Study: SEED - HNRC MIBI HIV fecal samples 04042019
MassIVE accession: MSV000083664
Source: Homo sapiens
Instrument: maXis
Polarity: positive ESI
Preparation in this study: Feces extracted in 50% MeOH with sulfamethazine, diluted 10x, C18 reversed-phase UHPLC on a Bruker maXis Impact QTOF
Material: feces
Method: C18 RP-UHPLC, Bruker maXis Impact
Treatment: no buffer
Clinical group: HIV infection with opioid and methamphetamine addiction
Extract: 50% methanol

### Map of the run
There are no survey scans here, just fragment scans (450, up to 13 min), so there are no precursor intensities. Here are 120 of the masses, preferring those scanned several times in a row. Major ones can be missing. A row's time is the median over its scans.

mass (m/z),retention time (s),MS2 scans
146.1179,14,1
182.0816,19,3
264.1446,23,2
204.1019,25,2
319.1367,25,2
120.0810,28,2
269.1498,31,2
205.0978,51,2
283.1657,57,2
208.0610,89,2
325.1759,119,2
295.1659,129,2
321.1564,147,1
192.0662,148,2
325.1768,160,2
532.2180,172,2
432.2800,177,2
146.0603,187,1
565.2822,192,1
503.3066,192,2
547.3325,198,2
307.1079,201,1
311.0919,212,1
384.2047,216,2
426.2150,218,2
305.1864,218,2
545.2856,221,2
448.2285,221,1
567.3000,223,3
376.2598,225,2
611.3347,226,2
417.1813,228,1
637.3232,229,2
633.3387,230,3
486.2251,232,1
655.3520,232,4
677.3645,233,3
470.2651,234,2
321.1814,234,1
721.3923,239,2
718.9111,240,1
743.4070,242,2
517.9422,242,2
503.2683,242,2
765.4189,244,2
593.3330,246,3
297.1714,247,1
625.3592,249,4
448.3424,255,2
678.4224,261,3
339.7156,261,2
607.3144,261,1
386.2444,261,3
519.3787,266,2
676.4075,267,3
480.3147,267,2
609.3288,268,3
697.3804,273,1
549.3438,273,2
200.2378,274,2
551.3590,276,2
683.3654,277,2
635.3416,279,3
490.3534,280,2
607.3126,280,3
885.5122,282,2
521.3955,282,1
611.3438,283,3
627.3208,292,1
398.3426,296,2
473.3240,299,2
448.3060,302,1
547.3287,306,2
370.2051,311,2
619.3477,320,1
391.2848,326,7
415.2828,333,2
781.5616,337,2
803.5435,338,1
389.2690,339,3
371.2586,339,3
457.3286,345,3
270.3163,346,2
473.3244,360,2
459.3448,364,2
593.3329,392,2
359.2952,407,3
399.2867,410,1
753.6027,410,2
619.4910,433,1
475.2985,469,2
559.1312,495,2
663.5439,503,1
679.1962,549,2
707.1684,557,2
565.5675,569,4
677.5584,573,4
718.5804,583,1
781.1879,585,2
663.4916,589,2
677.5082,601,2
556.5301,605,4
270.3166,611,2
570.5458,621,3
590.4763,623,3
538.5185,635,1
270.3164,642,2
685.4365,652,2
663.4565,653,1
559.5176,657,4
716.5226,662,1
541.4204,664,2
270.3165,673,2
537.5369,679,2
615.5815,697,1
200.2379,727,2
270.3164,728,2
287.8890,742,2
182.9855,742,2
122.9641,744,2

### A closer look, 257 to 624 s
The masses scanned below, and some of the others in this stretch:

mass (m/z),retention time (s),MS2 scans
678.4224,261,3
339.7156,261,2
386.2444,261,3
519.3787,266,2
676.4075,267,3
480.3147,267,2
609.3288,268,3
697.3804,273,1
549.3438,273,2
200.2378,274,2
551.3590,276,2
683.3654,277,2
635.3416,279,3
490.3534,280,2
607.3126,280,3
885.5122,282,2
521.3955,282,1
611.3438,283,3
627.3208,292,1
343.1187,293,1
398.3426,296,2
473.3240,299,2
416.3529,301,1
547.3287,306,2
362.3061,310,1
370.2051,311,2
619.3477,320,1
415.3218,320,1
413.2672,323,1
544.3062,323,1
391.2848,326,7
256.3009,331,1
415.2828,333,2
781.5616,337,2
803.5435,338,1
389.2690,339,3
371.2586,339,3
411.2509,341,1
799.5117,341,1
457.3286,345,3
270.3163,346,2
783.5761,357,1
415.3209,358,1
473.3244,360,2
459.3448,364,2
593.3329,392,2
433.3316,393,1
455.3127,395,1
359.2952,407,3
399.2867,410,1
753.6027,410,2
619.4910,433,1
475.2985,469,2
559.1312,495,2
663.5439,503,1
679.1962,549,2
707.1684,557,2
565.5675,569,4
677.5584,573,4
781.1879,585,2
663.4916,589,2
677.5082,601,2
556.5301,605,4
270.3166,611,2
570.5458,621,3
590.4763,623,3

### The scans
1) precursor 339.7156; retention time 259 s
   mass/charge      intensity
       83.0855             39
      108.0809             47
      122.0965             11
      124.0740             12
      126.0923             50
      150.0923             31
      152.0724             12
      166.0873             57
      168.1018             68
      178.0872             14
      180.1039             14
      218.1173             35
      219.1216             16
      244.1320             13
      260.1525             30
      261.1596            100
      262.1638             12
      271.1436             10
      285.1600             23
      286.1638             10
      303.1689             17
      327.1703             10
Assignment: Small ions: 126.0923 C7H12NO+, 122.0965 C8H12N+, 108.0809 C7H10N+, 83.0855 C6H11+.

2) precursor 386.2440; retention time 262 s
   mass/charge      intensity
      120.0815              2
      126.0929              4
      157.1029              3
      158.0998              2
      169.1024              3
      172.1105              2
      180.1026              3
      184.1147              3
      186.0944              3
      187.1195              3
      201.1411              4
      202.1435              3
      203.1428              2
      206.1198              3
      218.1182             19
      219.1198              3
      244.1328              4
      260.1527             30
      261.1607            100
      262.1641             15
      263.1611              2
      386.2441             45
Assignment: Tentative formulas, best first: C22H32N3O3+ 0.45.

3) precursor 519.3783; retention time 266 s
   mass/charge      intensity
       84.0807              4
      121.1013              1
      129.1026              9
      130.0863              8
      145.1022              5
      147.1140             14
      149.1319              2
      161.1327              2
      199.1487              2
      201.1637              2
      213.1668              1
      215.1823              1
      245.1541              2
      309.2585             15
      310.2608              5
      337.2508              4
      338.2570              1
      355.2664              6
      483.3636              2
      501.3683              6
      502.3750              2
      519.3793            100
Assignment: C30H51N2O5+; most likely C30H50N2O5 as [M+H]+. No structure assigned.
Peak formulas, by exact mass:
  m/z 84.0807 C5H10N+
  m/z 121.1013 C9H13+
  m/z 129.1026 C6H13N2O+
  m/z 130.0863 C6H12NO2+
  m/z 145.1022 C11H13+
  m/z 147.1140 C6H15N2O2+
  m/z 149.1319 C11H17+
  m/z 161.1327 C12H17+
  m/z 199.1487 C15H19+
  m/z 201.1637 C15H21+
  m/z 245.1541 C16H21O2+
  m/z 309.2585 C23H33+
  m/z 501.3683 C30H49N2O4+ loss of H2O
  m/z 519.3793 precursor
Possible structures for C30H50N2O5 [M+H]+ (probability):
  CC(CCC(=O)NC(CCCCN)C(=O)O)C1CCC2C3CCC4CC(O)CCC4(C)C3CC(=O)C12C (in silico) (0.08)
  CC(CCC(=O)NC(CCCCN)C(=O)O)C12CCC3C4C(O)CC5CC(O)CCC5(C)C4CCC31C2 (0.07)
  CC(=CCC(=O)NC(CCCCN)C(=O)O)C1CCC2C3C(O)CC4CC(O)CCC4(C)C3CCC12C (in silico) (0.03)
  something else (0.82)

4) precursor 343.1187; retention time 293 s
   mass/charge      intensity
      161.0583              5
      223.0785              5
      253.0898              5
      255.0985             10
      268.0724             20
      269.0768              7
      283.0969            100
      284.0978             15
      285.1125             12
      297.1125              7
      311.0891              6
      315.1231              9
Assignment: The ion is C19H19O6+.
Peak formulas, by exact mass:
  m/z 268.0724 C16H12O4+•
  m/z 283.0969 C17H15O4+ loss of C2H4O2
  m/z 285.1125 C17H17O4+ loss of C2H2O2
  m/z 297.1125 C18H17O4+ loss of CH2O2
  m/z 315.1231 C18H19O5+ loss of CO

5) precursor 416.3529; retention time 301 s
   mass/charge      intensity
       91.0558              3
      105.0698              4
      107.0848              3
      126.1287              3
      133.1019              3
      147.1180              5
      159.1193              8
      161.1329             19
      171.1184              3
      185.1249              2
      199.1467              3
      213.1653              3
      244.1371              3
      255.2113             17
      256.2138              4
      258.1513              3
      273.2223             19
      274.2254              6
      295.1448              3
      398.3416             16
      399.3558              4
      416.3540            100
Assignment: [M+H]+ of C27H45NO2; probably Tomatidine, CC1CCC2(NC1)OC1CC3C4CCC5CC(O)CCC5(C)C4CCC3(C)C1C2C or a near isomer. A better scan would help confirm this.
Peak formulas, by exact mass:
  m/z 105.0698 C8H9+
  m/z 107.0848 C8H11+
  m/z 126.1287 C8H16N+
  m/z 133.1019 C10H13+
  m/z 147.1180 C11H15+
  m/z 161.1329 C12H17+
  m/z 255.2113 C19H27+
  m/z 273.2223 C19H29O+
  m/z 398.3416 C27H44NO+ loss of H2O
  m/z 416.3540 precursor
Possible structures for C27H45NO2 [M+H]+ (probability):
  Tomatidine, CC1CCC2(NC1)OC1CC3C4CCC5CC(O)CCC5(C)C4CCC3(C)C1C2C (0.47)
  COC1CCC2C(CCC3C2CCC2(C)C3CC3OC4(CCC(C)CN4)C(C)C32)C1 (0.07)
  CC1=C(CCC(C)CN)OC2CC3C4CCC5CC(O)CCC5(C)C4CCC3(C)C12 (0.04)
  CC1CCC2(NC1)OC1CC3C4CCC5CCCCC5(C)C4CCC3(C)C1(O)C2C (in silico) (0.03)
  something else (0.39)

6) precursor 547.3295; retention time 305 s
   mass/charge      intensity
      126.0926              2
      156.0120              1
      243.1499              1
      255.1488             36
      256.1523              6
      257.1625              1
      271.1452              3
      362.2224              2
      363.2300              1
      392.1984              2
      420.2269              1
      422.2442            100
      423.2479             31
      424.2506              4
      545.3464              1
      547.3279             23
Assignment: C32H43N4O4+; most likely C32H42N4O4 as [M+H]+. No structure assigned.
Peak formulas, by exact mass:
  m/z 255.1488 C16H19N2O+
  m/z 422.2442 C25H32N3O3+
  m/z 547.3279 precursor

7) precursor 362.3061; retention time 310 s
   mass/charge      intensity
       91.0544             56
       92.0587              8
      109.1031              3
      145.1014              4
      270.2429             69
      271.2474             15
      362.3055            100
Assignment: [M]+ of C23H40NO2; a weak lead is C[N+](C)(CCCCCCCCCCCCCC(=O)O)Cc1ccccc1 or something close to it.
Peak formulas, by exact mass:
  m/z 91.0544 C7H7+
  m/z 145.1014 C11H13+
  m/z 270.2429 C16H32NO2+ loss of C7H8
  m/z 362.3055 precursor

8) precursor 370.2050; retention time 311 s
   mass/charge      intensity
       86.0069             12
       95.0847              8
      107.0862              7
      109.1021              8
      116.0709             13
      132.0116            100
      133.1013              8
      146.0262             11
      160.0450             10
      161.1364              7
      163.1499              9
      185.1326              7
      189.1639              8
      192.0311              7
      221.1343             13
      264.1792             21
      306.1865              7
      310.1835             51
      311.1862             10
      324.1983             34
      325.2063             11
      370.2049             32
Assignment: C19H32NO4S+; most likely C19H31NO4S as [M+H]+. No structure assigned. Likely class: Carboxylic acids and derivatives.
Peak formulas, by exact mass:
  m/z 86.0069 C3H4NS+
  m/z 95.0847 C7H11+
  m/z 107.0862 C8H11+
  m/z 109.1021 C8H13+
  m/z 116.0709 C5H10NO2+
  m/z 132.0116 C4H6NO2S+
  m/z 133.1013 C10H13+
  m/z 161.1364 C9H21S+
  m/z 185.1326 C14H17+
  m/z 189.1639 C14H21+
  m/z 264.1792 C16H26NS+
  m/z 310.1835 C17H28NO2S+ loss of C2H4O2
  m/z 325.2063 C18H31NO2S+•
  m/z 370.2049 precursor

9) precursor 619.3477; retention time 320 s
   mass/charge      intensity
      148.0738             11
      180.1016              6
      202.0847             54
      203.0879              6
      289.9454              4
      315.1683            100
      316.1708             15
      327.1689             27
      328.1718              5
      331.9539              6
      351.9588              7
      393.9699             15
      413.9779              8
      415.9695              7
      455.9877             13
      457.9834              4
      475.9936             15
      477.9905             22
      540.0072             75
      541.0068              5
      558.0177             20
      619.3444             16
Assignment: [M+Na]+ of C33H48N4O6, probably Stercobilinogen, CCC1C(=O)NC(Cc2[nH]c(Cc3[nH]c(CC4NC(=O)C(C)C4CC)c(C)c3CCC(=O)O)c(CCC(=O)O)c2C)C1C.
Peak formulas, by exact mass:
  m/z 148.0738 C7H11NNaO+
  m/z 180.1016 C10H14NO2+
  m/z 202.0847 C10H13NNaO2+
  m/z 315.1683 C16H24N2NaO3+
  m/z 327.1689 C17H24N2NaO3+
  m/z 619.3444 precursor
Possible structures for C33H48N4O6 [M+Na]+ (probability):
  Stercobilinogen, CCC1C(=O)NC(Cc2[nH]c(Cc3[nH]c(CC4NC(=O)C(C)C4CC)c(C)c3CCC(=O)O)c(CCC(=O)O)c2C)C1C (0.70)
  something else (0.30)

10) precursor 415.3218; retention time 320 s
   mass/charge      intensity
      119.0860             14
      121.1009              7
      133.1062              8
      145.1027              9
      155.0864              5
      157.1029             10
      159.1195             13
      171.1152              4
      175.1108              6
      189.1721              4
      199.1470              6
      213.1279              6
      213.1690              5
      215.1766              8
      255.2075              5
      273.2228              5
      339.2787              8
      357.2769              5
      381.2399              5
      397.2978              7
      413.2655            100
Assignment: Ion formula probably C27H43O3+. A better scan would help confirm this. Much of the strong signal is not assigned to this ion.

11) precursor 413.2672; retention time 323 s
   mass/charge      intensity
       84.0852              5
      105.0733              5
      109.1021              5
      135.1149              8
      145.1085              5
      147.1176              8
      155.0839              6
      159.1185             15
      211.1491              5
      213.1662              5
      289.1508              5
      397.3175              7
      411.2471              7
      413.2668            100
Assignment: Ion formula probably C24H38NaO4+.

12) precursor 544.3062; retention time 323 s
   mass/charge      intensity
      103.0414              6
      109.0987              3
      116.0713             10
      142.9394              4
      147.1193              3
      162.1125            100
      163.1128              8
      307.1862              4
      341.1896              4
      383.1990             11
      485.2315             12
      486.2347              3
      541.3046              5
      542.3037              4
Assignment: Precursor loses C3H9N to 485.2315. Small ions: 116.0713 C5H10NO2+.

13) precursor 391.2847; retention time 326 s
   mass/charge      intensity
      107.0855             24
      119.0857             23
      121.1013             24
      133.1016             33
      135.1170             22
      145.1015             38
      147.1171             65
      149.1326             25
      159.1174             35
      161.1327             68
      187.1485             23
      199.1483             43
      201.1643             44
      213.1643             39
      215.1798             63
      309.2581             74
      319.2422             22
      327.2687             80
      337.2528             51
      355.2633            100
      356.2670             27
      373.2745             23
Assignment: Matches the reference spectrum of 12-Ketolithocholic acid. Formula C24H38O4, ion [M+H]+, structure CC(CCC(=O)O)C1CCC2C3CCC4CC(O)CCC4(C)C3CC(=O)C12C.
Peak formulas, by exact mass:
  m/z 107.0855 C8H11+
  m/z 119.0857 C9H11+
  m/z 121.1013 C9H13+
  m/z 133.1016 C10H13+
  m/z 135.1170 C10H15+
  m/z 145.1015 C11H13+
  m/z 147.1171 C11H15+
  m/z 149.1326 C11H17+
  m/z 159.1174 C12H15+
  m/z 161.1327 C12H17+
  m/z 187.1485 C14H19+
  m/z 199.1483 C15H19+
  m/z 201.1643 C15H21+
  m/z 213.1643 C16H21+
  m/z 215.1798 C16H23+
  m/z 309.2581 C23H33+
  m/z 319.2422 C24H31+
  m/z 327.2687 C23H35O+ loss of CH2O2 + H2O
  m/z 337.2528 C24H33O+ loss of 3 H2O
  m/z 355.2633 C24H35O2+ loss of 2 H2O
  m/z 373.2745 C24H37O3+ loss of H2O

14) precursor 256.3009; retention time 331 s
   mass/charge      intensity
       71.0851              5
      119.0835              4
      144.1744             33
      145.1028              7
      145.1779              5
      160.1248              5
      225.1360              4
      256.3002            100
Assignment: Ion formula probably C17H38N+.
Peak formulas, by exact mass:
  m/z 71.0851 C5H11+
  m/z 144.1744 C9H22N+
  m/z 256.3002 precursor
Possible structures for C17H37N [M+H]+ (probability):
  N-octan-2-ylnonan-1-amine, CCCCCCCCCNC(C)CCCCCC (0.09)
  N-Methyldioctylamine, CCCCCCCCN(C)CCCCCCCC (0.04)
  something else (0.87)

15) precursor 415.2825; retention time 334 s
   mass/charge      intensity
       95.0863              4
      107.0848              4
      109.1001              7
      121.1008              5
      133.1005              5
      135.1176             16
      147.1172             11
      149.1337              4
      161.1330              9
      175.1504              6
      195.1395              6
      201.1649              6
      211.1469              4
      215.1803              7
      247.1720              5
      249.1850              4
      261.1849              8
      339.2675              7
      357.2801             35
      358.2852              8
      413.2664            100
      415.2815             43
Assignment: The ion is C24H40NaO4+.

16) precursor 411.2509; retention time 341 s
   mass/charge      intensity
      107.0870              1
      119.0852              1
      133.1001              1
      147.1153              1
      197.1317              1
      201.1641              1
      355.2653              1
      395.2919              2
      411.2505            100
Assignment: Ion formula probably C24H36NaO4+.

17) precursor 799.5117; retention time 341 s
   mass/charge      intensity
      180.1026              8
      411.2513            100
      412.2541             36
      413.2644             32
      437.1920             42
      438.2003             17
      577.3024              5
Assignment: The ion is C48H72NaO8+.

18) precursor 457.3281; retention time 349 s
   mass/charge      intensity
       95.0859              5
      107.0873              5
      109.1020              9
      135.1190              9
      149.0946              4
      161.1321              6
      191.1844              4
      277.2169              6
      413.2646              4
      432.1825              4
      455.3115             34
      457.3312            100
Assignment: Ion formula probably C27H46NaO4+. A better scan would help confirm this.

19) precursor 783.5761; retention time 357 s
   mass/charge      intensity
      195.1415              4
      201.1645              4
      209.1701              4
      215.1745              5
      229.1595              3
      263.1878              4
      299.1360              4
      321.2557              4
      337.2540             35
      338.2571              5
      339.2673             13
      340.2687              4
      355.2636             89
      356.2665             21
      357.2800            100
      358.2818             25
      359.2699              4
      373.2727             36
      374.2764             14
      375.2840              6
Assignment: [M+H]+ of C48H78O8; a weak lead is CC(CCC(=O)O)C1CCC2C3C(O)CC4CC(OC(=O)CCC(C)C5CCC6C7C(O)CC8CC(O)CCC8(C)C7CC(O)C56C)CCC4(C)C3CCC12C or something close to it.
Peak formulas, by exact mass:
  m/z 201.1645 C15H21+
  m/z 337.2540 C24H33O+
  m/z 355.2636 C24H35O2+
  m/z 357.2800 C24H37O2+
Possible structures for C48H78O8 [M+H]+ (probability):
  CC(CCC(=O)O)C1CCC2C3C(O)CC4CC(OC(=O)CCC(C)C5CCC6C7C(O)CC8CC(O)CCC8(C)C7CC(O)C56C)CCC4(C)C3CCC12C (0.35)
  CC(CCC(=O)OC1CCC2(C)C(C1)CC(O)C1C2CC(O)C2(C)C(C(C)CCC(=O)O)CCC12)C1CCC2C3CCC4CC(O)CCC4(C)C3CC(O)C12C (0.10)
  CC(CCC(=O)OC1CCC2(C)C(C1)CC(O)C1C2CC(O)C2(C)C(C(C)CCC(=O)O)CCC12)C1CCC2C3C(O)CC4CC(O)CCC4(C)C3CCC12C (0.07)
  something else (0.48)

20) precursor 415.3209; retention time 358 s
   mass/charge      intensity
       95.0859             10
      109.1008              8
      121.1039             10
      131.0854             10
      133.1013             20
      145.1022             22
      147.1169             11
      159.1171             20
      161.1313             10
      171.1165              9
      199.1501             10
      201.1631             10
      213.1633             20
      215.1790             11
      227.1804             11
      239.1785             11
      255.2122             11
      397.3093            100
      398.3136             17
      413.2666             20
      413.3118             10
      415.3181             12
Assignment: The ion is C27H43O3+.
Peak formulas, by exact mass:
  m/z 95.0859 C7H11+
  m/z 109.1008 C8H13+
  m/z 131.0854 C10H11+
  m/z 133.1013 C10H13+
  m/z 145.1022 C11H13+
  m/z 147.1169 C11H15+
  m/z 159.1171 C12H15+
  m/z 171.1165 C13H15+
  m/z 213.1633 C16H21+
  m/z 215.1790 C16H23+
  m/z 227.1804 C17H23+
  m/z 255.2122 C19H27+
  m/z 397.3093 C27H41O2+ loss of H2O

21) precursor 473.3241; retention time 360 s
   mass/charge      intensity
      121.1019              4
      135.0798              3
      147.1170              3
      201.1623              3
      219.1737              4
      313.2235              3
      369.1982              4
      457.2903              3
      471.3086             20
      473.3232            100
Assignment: Ion formula probably C27H46NaO5+.

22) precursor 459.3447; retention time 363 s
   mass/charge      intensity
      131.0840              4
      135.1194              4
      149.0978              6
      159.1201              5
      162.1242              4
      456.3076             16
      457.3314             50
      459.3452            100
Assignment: Ion formula probably C27H48NaO4+. Another ion of the same compound would help confirm this.

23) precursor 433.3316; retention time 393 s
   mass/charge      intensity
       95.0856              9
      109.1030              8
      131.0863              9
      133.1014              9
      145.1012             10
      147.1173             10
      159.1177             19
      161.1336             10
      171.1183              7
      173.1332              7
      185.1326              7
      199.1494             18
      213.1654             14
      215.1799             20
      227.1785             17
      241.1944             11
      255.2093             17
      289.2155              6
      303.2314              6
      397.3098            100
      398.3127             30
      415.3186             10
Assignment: Putatively trihydroxycholestanoic acid (C27H46O5, [M+H-H2O]+): CC(CCCC(C)C1CCC2C3C(O)CC4CC(O)CCC4(C)C3CC(O)C12C)C(=O)O.
Peak formulas, by exact mass:
  m/z 95.0856 C7H11+
  m/z 131.0863 C10H11+
  m/z 133.1014 C10H13+
  m/z 145.1012 C11H13+
  m/z 147.1173 C11H15+
  m/z 159.1177 C12H15+
  m/z 161.1336 C12H17+
  m/z 173.1332 C13H17+
  m/z 185.1326 C14H17+
  m/z 199.1494 C15H19+
  m/z 215.1799 C16H23+
  m/z 303.2314 C20H31O2+
  m/z 397.3098 C27H41O2+ loss of 2 H2O

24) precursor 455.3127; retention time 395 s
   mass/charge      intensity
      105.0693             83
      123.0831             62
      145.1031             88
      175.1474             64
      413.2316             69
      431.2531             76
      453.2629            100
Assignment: Ion formula probably C27H44NaO4+. Another ion of the same compound would help confirm this.

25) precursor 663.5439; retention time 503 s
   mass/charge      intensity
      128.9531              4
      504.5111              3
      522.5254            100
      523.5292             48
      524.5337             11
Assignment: Lipid PE-Cer 34:0;O2 (C36H75N2O6P, [M+H]+); chains and positions are not fixed.
Peak formulas, by exact mass:
  m/z 522.5254 C34H68NO2+

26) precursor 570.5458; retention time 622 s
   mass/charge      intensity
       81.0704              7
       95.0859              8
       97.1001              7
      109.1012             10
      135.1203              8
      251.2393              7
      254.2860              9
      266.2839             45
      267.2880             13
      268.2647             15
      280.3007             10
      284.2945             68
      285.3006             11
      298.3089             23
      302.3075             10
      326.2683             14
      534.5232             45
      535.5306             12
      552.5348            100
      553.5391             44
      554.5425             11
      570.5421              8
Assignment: C35H72NO4+; most likely C35H71NO4 as [M+H]+. No structure assigned.
Peak formulas, by exact mass:
  m/z 81.0704 C6H9+
  m/z 95.0859 C7H11+
  m/z 109.1012 C8H13+
  m/z 266.2839 C18H36N+
  m/z 268.2647 C17H34NO+
  m/z 280.3007 C19H38N+
  m/z 284.2945 C18H38NO+
  m/z 534.5232 C35H68NO2+ loss of 2 H2O
  m/z 552.5348 C35H70NO3+ loss of H2O
  m/z 570.5421 precursor

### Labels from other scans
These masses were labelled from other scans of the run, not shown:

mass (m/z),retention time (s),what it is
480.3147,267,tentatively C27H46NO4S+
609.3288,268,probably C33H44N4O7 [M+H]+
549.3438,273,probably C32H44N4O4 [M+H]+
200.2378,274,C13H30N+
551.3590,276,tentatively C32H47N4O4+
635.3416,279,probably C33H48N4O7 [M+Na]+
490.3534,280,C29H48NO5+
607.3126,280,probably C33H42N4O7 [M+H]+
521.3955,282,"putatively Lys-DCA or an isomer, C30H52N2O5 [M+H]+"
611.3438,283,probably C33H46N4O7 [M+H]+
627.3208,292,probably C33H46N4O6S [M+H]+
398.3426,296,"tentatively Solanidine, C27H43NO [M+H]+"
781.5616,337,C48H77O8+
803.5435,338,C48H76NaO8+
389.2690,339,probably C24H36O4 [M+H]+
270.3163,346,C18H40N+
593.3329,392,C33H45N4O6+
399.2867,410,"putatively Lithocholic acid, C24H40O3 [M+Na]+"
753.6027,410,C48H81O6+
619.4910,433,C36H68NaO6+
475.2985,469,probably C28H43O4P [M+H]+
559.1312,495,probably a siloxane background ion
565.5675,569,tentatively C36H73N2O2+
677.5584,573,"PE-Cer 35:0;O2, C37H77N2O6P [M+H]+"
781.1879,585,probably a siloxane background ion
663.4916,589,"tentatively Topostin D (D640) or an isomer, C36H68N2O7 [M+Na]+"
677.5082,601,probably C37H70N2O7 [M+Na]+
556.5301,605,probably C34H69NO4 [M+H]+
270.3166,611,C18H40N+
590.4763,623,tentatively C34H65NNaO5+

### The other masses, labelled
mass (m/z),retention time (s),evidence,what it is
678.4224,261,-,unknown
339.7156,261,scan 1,unknown
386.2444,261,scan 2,unknown
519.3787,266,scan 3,probably C30H50N2O5 [M+H]+
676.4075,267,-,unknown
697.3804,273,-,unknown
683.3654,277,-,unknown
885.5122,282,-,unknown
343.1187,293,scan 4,C19H19O6+
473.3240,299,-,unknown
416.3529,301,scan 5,"likely Tomatidine or an isomer, C27H45NO2 [M+H]+"
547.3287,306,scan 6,probably C32H42N4O4 [M+H]+
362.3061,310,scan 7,"tentatively C[N+](C)(CCCCCCCCCCCCCC(=O)O)Cc1ccccc1 or an isomer, C23H40NO2 [M]+"
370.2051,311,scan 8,probably C19H31NO4S [M+H]+
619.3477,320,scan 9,"likely Stercobilinogen, C33H48N4O6 [M+Na]+"
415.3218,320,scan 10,tentatively C27H43O3+ (the spectrum may be mixed)
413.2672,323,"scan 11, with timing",probably [M+Na]+ of the molecule that gives 391.2848 (putatively 12-Ketolithocholic acid)
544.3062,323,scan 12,unknown
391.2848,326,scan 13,"putatively 12-Ketolithocholic acid, C24H38O4 [M+H]+"
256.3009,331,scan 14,tentatively C17H38N+
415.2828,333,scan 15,probably C24H40NaO4+
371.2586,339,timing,probably [M+H-H2O]+ of the molecule that gives 389.2690 (C24H36O4)
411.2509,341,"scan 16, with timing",probably [M+Na]+ of the molecule that gives 389.2690 (C24H36O4)
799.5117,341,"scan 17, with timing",probably [2M+Na]+ of the molecule that gives 389.2690 (C24H36O4)
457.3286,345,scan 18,tentatively C27H46NaO4+
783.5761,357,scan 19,"tentatively CC(CCC(=O)O)C1CCC2C3C(O)CC4CC(OC(=O)CCC(C)C5CCC6C7C(O)CC8CC(O)CCC8(C)C7CC(O)C56C)CCC4(C)C3CCC12C or an isomer, C48H78O8 [M+H]+"
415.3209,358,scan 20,C27H43O3+
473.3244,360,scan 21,tentatively C27H46NaO5+
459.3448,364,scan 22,tentatively C27H48NaO4+
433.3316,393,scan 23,"putatively trihydroxycholestanoic acid, C27H46O5 [M+H-H2O]+"
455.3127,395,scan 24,tentatively C27H44NaO4+
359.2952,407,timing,probably [M+H-H2O]+ of the molecule that gives 399.2867 (putatively Lithocholic acid)
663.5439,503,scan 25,"PE-Cer 34:0;O2, C36H75N2O6P [M+H]+"
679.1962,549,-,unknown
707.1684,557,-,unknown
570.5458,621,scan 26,probably C35H71NO4 [M+H]+

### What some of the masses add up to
- At 326 s, 2 masses probably come from one molecule, putatively 12-Ketolithocholic acid (C24H38O4): 391.2848 [M+H]+ and 413.2672 [M+Na]+.
- At 339 s, 4 masses probably come from one molecule, C24H36O4: 389.2690 [M+H]+, 411.2509 [M+Na]+, 371.2586 [M+H-H2O]+ and 799.5117 [2M+Na]+.
- At 410 s, 2 masses probably come from one molecule, putatively Lithocholic acid (C24H40O3): 399.2867 [M+Na]+ and 359.2952 [M+H-H2O]+.